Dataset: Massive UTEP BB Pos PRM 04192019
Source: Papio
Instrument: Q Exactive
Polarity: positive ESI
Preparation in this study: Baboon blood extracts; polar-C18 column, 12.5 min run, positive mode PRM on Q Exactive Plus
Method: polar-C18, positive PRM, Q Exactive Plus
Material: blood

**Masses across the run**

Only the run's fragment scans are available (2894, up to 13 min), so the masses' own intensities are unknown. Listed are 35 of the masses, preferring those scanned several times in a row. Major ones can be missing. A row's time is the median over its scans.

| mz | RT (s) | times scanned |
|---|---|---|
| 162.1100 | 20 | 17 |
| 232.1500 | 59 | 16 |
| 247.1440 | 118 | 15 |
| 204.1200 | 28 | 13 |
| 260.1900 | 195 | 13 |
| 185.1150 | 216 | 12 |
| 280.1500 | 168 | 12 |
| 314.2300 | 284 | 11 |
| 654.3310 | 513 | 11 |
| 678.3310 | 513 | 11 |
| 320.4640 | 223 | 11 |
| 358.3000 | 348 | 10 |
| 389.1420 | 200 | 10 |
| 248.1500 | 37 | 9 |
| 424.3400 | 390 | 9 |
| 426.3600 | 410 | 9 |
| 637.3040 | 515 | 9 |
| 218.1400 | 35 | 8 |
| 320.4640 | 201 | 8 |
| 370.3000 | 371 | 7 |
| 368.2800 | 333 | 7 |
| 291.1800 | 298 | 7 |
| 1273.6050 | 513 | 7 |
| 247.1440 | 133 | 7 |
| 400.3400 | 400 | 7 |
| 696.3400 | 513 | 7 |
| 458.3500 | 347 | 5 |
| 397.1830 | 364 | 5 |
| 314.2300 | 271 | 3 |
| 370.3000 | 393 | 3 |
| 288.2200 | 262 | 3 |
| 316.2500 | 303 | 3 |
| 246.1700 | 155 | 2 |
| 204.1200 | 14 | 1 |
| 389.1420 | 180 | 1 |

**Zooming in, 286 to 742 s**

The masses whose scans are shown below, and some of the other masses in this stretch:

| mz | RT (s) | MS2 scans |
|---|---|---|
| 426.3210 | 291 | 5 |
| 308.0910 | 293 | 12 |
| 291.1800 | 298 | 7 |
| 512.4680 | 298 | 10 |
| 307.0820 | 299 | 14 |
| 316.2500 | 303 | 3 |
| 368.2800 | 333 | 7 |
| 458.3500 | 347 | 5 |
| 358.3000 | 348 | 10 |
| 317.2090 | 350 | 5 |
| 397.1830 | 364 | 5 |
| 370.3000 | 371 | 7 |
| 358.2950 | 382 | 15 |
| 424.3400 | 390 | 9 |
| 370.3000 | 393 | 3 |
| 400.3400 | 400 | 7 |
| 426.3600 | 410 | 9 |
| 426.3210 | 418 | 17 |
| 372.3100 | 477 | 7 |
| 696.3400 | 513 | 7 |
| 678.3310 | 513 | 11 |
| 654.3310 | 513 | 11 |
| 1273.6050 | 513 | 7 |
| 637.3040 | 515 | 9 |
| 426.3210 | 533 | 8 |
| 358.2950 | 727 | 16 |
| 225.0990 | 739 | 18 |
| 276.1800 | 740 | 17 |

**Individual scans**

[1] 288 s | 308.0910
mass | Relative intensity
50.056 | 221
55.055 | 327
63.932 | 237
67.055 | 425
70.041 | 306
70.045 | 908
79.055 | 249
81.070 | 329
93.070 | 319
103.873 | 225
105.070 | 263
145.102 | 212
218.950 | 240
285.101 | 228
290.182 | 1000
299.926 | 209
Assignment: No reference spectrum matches. Formula: undetermined. By mass alone: 145.102 C11H13+, 93.070 C7H9+, 81.070 C6H9+, 79.055 C6H7+, 67.055 C5H7+, 55.055 C4H7+.

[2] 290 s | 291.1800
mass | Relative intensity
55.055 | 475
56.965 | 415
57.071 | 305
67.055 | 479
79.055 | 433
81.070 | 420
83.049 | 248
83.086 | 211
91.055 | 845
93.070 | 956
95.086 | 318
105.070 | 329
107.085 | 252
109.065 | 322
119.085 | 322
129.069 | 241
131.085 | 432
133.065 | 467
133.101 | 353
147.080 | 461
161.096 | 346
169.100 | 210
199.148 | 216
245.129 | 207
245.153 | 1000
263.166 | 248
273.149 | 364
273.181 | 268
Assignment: Ion C14H27O6+, likely [M+H]+ of C14H26O6; structure open. A better scan would help confirm this. Estimated probability 0.92.
Ranked candidates for C14H26O6 [M+H]+: 6-[2-(2-butoxyethoxy)ethoxy]-6-oxohexanoic acid, CCCCOCCOCCOC(=O)CCCCC(=O)O: 42%; other: 58%
Peak formulas, by exact mass: 55.055: C4H7+; 57.071: C4H9+; 67.055: C5H7+; 79.055: C6H7+; 81.070: C6H9+; 83.049: C5H7O+; 83.086: C6H11+; 91.055: C7H7+; 93.070: C7H9+; 95.086: C7H11+; 105.070: C8H9+; 107.085: C8H11+; 109.065: C7H9O+; 119.085: C9H11+; 129.069: C10H9+; 131.085: C10H11+; 133.065: C9H9O+; 133.101: C10H13+; 147.080: C10H11O+; 161.096: C11H13O+

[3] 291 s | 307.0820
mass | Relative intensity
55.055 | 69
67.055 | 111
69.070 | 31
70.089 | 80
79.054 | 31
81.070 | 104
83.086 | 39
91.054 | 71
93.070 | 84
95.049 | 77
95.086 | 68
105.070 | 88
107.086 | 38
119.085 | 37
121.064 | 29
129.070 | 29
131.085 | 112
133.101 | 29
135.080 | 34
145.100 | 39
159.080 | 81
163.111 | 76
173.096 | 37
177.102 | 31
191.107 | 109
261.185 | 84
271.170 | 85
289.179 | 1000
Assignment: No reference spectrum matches. Formula: undetermined. By mass alone: 105.070 C8H9+, 95.086 C7H11+, 93.070 C7H9+, 91.054 C7H7+, 81.070 C6H9+, 67.055 C5H7+, 55.055 C4H7+.

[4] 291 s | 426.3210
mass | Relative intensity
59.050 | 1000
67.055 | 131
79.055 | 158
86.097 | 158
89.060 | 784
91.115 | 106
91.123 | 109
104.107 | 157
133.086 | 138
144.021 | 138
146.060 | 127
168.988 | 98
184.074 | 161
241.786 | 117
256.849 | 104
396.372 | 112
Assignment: [M+NH4]+ of C24H40O5; probably cholic acid, CC(CCC(=O)O)C1CCC2C3C(O)CC4CC(O)CCC4(C)C3CC(O)C12C or a near isomer. Estimated probability 0.80. Class: Steroids and steroid derivatives. A better scan would help confirm this.
Ranked candidates for C24H40O5 [M+NH4]+: cholic acid, CC(CCC(=O)O)C1CCC2C3C(O)CC4CC(O)CCC4(C)C3CC(O)C12C: 45%; 1,3,12-Trihydroxycholan-24-oic acid, CC(CCC(=O)O)C1CCC2C3CCC4CC(O)CC(O)C4(C)C3CC(O)C12C: 5%; Cygnocholic acid, CC(CCC(=O)O)C1CC(O)C2C3C(O)CC4CC(O)CCC4(C)C3CCC12C: 4%; 6a,12a-Dihydroxylithocholic acid, CC(CCC(=O)O)C1CCC2C3CC(O)C4CC(O)CCC4(C)C3CC(O)C12C: 4%; avicholic acid, CC(CCC(=O)O)C1C(O)CC2C3C(O)CC4CC(O)CCC4(C)C3CCC21C: 3%; other: 39%
Peak formulas, by exact mass: 59.050: C3H7O+; 67.055: C5H7+; 79.055: C6H7+

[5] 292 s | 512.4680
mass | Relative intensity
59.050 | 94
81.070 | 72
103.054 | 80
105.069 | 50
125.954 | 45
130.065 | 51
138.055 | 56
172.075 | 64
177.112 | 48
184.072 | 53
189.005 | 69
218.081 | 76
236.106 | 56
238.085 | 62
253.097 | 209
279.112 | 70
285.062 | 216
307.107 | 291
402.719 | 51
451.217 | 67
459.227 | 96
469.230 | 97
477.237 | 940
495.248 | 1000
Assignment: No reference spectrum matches. Formula: undetermined. By mass alone: 103.054 C8H7+, 81.070 C6H9+, 59.050 C3H7O+.

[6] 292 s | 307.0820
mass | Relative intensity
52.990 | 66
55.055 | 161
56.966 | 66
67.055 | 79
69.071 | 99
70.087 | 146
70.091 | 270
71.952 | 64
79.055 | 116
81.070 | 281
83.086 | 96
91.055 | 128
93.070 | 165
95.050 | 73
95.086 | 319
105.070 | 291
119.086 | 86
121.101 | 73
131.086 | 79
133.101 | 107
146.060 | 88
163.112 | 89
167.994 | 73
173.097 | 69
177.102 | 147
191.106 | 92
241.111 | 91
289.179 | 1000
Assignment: Best ion formula, uncertain: C16H11N4O3+. This spectrum alone may not be enough to confirm it.

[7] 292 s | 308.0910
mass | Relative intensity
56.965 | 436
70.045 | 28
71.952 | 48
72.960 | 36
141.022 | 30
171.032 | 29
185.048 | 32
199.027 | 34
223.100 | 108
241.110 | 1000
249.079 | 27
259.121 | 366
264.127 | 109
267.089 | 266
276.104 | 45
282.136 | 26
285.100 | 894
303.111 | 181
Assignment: Likely metal adduct ion. Estimated probability 0.63.

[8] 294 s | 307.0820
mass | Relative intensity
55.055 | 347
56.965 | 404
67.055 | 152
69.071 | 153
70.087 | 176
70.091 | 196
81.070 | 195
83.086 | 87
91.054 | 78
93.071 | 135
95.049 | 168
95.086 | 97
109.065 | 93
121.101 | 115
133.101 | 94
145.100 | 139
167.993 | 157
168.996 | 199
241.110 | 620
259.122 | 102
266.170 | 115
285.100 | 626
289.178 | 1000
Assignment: Best ion formula, uncertain: C16H11N4O3+. This spectrum alone may not be enough to confirm it.

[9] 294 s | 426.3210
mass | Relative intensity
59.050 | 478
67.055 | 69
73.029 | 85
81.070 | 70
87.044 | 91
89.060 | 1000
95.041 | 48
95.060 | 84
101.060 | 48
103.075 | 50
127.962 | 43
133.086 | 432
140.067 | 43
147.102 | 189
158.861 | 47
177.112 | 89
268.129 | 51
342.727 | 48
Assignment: Best ion formula, uncertain: C24H44NO5+. Estimated probability 0.70.
Peak formulas, by exact mass: 59.050: C3H7O+; 67.055: C5H7+; 73.029: C3H5O2+; 81.070: C6H9+; 87.044: C4H7O2+; 101.060: C5H9O2+; 103.075: C5H11O2+; 147.102: C7H15O3+

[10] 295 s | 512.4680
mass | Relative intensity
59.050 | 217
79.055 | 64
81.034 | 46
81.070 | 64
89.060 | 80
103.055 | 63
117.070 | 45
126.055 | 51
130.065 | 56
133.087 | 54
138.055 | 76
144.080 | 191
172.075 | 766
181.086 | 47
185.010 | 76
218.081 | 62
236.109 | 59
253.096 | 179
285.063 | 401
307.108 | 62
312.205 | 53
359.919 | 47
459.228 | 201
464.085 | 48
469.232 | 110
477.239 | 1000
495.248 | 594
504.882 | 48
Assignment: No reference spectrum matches. Formula: undetermined. By mass alone: 103.055 C8H7+, 89.060 C4H9O2+, 81.070 C6H9+, 79.055 C6H7+, 59.050 C3H7O+.

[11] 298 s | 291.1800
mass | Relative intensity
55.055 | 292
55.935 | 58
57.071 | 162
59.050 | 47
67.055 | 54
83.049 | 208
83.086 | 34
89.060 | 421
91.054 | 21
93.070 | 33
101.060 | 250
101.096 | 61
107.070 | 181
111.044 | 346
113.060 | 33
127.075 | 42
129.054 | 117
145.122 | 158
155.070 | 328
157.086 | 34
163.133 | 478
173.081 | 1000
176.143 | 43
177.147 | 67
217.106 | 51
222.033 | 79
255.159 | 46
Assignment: Ion C14H27O6+, likely [M+H]+ of C14H26O6; structure open. Estimated probability 1.00.
Ranked candidates for C14H26O6 [M+H]+: 6-[2-(2-butoxyethoxy)ethoxy]-6-oxohexanoic acid, CCCCOCCOCCOC(=O)CCCCC(=O)O: 46%; other: 54%
Peak formulas, by exact mass: 55.055: C4H7+; 57.071: C4H9+; 59.050: C3H7O+; 67.055: C5H7+; 83.049: C5H7O+; 89.060: C4H9O2+; 101.060: C5H9O2+; 101.096: C6H13O+; 107.070: C4H11O3+; 111.044: C6H7O2+; 127.075: C7H11O2+; 129.054: C6H9O3+; 145.122: C8H17O2+; 155.070: C8H11O3+; 163.133: C8H19O3+; 173.081: C8H13O4+; 217.106: C10H17O5+; 255.159: C14H23O4+

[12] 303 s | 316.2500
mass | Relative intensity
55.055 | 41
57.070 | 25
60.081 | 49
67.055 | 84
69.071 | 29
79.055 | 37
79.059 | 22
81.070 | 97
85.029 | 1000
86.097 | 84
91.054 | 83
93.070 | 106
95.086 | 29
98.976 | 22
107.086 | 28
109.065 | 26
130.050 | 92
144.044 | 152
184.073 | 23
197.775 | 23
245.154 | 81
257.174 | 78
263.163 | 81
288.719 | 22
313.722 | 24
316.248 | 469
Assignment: Ion formula C17H34NO4+; adduct and structure open. Estimated probability 1.00.
Peak formulas, by exact mass: 55.055: C4H7+; 60.081: C3H10N+; 67.055: C5H7+; 81.070: C6H9+; 85.029: C4H5O2+; 86.097: C5H12N+; 91.054: C7H7+; 93.070: C7H9+; 130.050: C5H8NO3+; 257.174: C14H25O4+; 316.248: C17H34NO4+ (precursor)

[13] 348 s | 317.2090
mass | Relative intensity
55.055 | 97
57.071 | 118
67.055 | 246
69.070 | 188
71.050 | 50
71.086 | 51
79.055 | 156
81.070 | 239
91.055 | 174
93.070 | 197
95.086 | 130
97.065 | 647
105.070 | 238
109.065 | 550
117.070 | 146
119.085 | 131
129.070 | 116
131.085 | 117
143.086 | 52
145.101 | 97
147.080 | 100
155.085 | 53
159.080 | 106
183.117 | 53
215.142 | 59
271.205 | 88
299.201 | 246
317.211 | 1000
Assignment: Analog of Methyltestosterone (CC12CCC(=O)C=C1CCC1C2CCC2(C)C1CCC2(C)O); mass difference +13.9793, +O -H2. Ion C20H29O3+, neutral C20H28O3. Likely change: CH2 oxidized to a carbonyl. Treat the relationship as a lead only.
Peak formulas, by exact mass: 55.055: C4H7+; 67.055: C5H7+; 69.070: C5H9+; 79.055: C6H7+; 81.070: C6H9+; 91.055: C7H7+; 93.070: C7H9+; 95.086: C7H11+; 97.065: C6H9O+; 105.070: C8H9+; 109.065: C7H9O+; 117.070: C9H9+; 119.085: C9H11+; 129.070: C10H9+; 131.085: C10H11+; 143.086: C11H11+; 145.101: C11H13+; 147.080: C10H11O+; 155.085: C12H11+; 159.080: C11H11O+; 183.117: C14H15+; 317.211: C20H29O3+ (precursor)

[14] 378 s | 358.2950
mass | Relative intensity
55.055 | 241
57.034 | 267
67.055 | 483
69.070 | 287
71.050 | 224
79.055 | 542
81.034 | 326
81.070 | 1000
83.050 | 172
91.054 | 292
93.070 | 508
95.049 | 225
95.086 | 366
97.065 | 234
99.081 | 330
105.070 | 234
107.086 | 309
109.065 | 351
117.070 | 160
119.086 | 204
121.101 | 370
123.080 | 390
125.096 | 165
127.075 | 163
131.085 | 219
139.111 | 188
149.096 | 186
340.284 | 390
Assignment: Ion formula C20H40NO4+; adduct and structure open. Estimated probability 0.99.
Peak formulas, by exact mass: 55.055: C4H7+; 57.034: C3H5O+; 67.055: C5H7+; 69.070: C5H9+; 71.050: C4H7O+; 79.055: C6H7+; 81.034: C5H5O+; 81.070: C6H9+; 83.050: C5H7O+; 91.054: C7H7+; 93.070: C7H9+; 95.049: C6H7O+; 95.086: C7H11+; 97.065: C6H9O+; 99.081: C6H11O+; 105.070: C8H9+; 107.086: C8H11+; 109.065: C7H9O+; 117.070: C9H9+; 119.086: C9H11+; 121.101: C9H13+; 123.080: C8H11O+; 125.096: C8H13O+; 127.075: C7H11O2+; 131.085: C10H11+; 139.111: C9H15O+; 149.096: C10H13O+; 340.284: C20H38NO3+

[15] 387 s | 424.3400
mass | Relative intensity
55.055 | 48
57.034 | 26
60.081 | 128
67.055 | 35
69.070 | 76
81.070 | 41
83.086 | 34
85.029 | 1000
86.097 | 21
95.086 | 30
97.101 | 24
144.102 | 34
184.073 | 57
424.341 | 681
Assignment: Ion formula C25H46NO4+; adduct and structure open. Estimated probability 1.00.
Peak formulas, by exact mass: 55.055: C4H7+; 60.081: C3H10N+; 69.070: C5H9+; 81.070: C6H9+; 85.029: C4H5O2+; 424.341: C25H46NO4+ (precursor)

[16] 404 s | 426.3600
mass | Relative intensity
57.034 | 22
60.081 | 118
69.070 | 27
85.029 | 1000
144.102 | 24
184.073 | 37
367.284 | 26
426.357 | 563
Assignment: Ion formula C25H48NO4+; adduct and structure open. Estimated probability 1.00. Class: Fatty Acyls.
Peak formulas, by exact mass: 60.081: C3H10N+; 85.029: C4H5O2+; 426.357: C25H48NO4+ (precursor)

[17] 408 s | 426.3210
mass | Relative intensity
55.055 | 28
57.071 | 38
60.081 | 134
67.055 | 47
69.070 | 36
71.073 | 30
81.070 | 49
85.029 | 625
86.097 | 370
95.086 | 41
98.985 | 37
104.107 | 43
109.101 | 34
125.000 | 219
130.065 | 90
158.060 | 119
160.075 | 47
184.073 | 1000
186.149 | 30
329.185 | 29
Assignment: [M+H]+ of CAR 17:2;O, C24H43NO5 (rule-based lipid annotation).
Peak formulas, by exact mass: 60.081: C3H10N+; 67.055: C5H7+; 81.070: C6H9+; 85.029: C4H5O2+; 86.097: C5H12N+; 95.086: C7H11+; 104.107: C5H14NO+; 130.065: C9H8N+; 158.060: C10H8NO+; 160.075: C10H10NO+

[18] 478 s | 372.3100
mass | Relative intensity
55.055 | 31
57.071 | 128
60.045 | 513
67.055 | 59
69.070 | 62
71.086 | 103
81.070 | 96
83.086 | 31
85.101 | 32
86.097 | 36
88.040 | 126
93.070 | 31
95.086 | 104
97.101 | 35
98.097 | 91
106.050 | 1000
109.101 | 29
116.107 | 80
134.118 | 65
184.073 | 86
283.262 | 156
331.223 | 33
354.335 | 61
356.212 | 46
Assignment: Level 3: C21H41NO4 | [M+H]+ | Ser-C18:0 or isomer | CCCCCCCCCCCCCCCCCC(=O)NC(CO)C(=O)O Chain, branch and double-bond positions are not determined.
Peak formulas, by exact mass: 57.071: C4H9+; 60.045: C2H6NO+; 67.055: C5H7+; 71.086: C5H11+; 81.070: C6H9+; 85.101: C6H13+; 88.040: C3H6NO2+; 95.086: C7H11+; 106.050: C3H8NO3+; 109.101: C8H13+

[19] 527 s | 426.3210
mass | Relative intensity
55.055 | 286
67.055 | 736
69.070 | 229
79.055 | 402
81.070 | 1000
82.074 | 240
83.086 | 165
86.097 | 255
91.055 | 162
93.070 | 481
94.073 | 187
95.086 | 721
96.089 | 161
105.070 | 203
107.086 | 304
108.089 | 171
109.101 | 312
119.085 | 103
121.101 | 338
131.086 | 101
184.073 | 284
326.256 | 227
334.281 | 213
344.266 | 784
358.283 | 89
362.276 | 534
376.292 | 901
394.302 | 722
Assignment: Ion formula C24H44NO5+; adduct and structure open. Estimated probability 0.98.
Peak formulas, by exact mass: 55.055: C4H7+; 67.055: C5H7+; 69.070: C5H9+; 79.055: C6H7+; 81.070: C6H9+; 83.086: C6H11+; 86.097: C5H12N+; 91.055: C7H7+; 93.070: C7H9+; 95.086: C7H11+; 105.070: C8H9+; 107.086: C8H11+; 109.101: C8H13+; 119.085: C9H11+; 121.101: C9H13+; 131.086: C10H11+

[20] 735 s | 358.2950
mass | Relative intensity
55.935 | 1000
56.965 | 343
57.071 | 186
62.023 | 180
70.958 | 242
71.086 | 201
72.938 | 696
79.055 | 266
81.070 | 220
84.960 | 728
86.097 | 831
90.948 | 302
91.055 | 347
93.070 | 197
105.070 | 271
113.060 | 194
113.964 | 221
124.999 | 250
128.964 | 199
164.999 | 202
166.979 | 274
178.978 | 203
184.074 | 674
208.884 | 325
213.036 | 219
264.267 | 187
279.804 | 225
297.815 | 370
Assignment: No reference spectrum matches. Formula: undetermined. By mass alone: 105.070 C8H9+, 93.070 C7H9+, 91.055 C7H7+, 86.097 C5H12N+, 81.070 C6H9+, 79.055 C6H7+, 71.086 C5H11+, 57.071 C4H9+. Often a marker: 91.055 (benzyl or tropylium); isomers are possible.

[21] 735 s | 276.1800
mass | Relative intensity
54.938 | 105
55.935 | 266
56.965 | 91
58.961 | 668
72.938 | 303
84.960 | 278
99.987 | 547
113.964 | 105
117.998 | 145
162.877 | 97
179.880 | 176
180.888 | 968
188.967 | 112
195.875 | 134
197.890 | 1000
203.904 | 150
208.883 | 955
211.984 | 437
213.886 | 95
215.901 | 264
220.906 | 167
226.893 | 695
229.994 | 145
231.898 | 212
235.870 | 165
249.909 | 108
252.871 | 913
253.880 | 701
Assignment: Likely inorganic or metal-containing ion. Estimated probability 0.80.

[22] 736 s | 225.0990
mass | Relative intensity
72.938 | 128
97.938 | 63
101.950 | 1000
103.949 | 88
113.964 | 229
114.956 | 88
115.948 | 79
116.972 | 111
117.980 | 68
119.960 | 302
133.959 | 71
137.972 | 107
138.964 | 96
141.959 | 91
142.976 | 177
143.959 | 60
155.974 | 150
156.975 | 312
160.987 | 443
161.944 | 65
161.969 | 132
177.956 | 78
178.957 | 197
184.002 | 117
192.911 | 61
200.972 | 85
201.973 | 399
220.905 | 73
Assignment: Likely inorganic or metal-containing ion. Estimated probability 0.80.

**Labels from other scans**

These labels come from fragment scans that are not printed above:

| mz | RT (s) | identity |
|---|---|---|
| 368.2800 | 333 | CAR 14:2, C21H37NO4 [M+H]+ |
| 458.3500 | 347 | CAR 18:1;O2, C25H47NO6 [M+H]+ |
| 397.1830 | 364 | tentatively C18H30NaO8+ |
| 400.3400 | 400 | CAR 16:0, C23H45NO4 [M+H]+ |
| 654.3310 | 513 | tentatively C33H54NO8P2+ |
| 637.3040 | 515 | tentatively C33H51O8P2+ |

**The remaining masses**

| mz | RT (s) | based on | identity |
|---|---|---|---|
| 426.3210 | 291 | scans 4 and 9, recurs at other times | likely cholic acid or an isomer, C24H40O5 [M+NH4]+ (perhaps background, or a peak's tail) |
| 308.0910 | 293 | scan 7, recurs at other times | probably a metal adduct ion (perhaps background, or a peak's tail) |
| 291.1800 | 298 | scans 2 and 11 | probably C14H26O6 [M+H]+ |
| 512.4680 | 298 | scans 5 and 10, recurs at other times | unknown (perhaps background, or a peak's tail) |
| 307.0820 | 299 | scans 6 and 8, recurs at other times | tentatively C16H11N4O3+ (perhaps background, or a peak's tail) |
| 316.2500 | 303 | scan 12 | C17H34NO4+ |
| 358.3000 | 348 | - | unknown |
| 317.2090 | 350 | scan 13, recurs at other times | C20H29O3+ (perhaps background, or a peak's tail) |
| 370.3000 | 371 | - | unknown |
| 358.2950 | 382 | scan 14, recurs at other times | C20H40NO4+ (perhaps background, or a peak's tail) |
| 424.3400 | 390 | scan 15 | C25H46NO4+ |
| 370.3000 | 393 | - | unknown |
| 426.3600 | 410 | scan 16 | C25H48NO4+ |
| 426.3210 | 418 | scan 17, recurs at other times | CAR 17:2;O, C24H43NO5 [M+H]+ (perhaps background, or a peak's tail) |
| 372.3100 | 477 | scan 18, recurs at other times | tentatively Ser-C18:0 or an isomer, C21H41NO4 [M+H]+ (perhaps background, or a peak's tail) |
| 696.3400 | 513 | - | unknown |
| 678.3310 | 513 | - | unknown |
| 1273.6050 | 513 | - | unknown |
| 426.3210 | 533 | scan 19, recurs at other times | C24H44NO5+ (perhaps background, or a peak's tail) |
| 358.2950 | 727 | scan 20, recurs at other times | unknown (perhaps background, or a peak's tail) |
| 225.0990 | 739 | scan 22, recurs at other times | probably an inorganic or metal-containing ion (perhaps background, or a peak's tail) |
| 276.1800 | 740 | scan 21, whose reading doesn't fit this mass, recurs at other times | unknown (perhaps background, or a peak's tail) |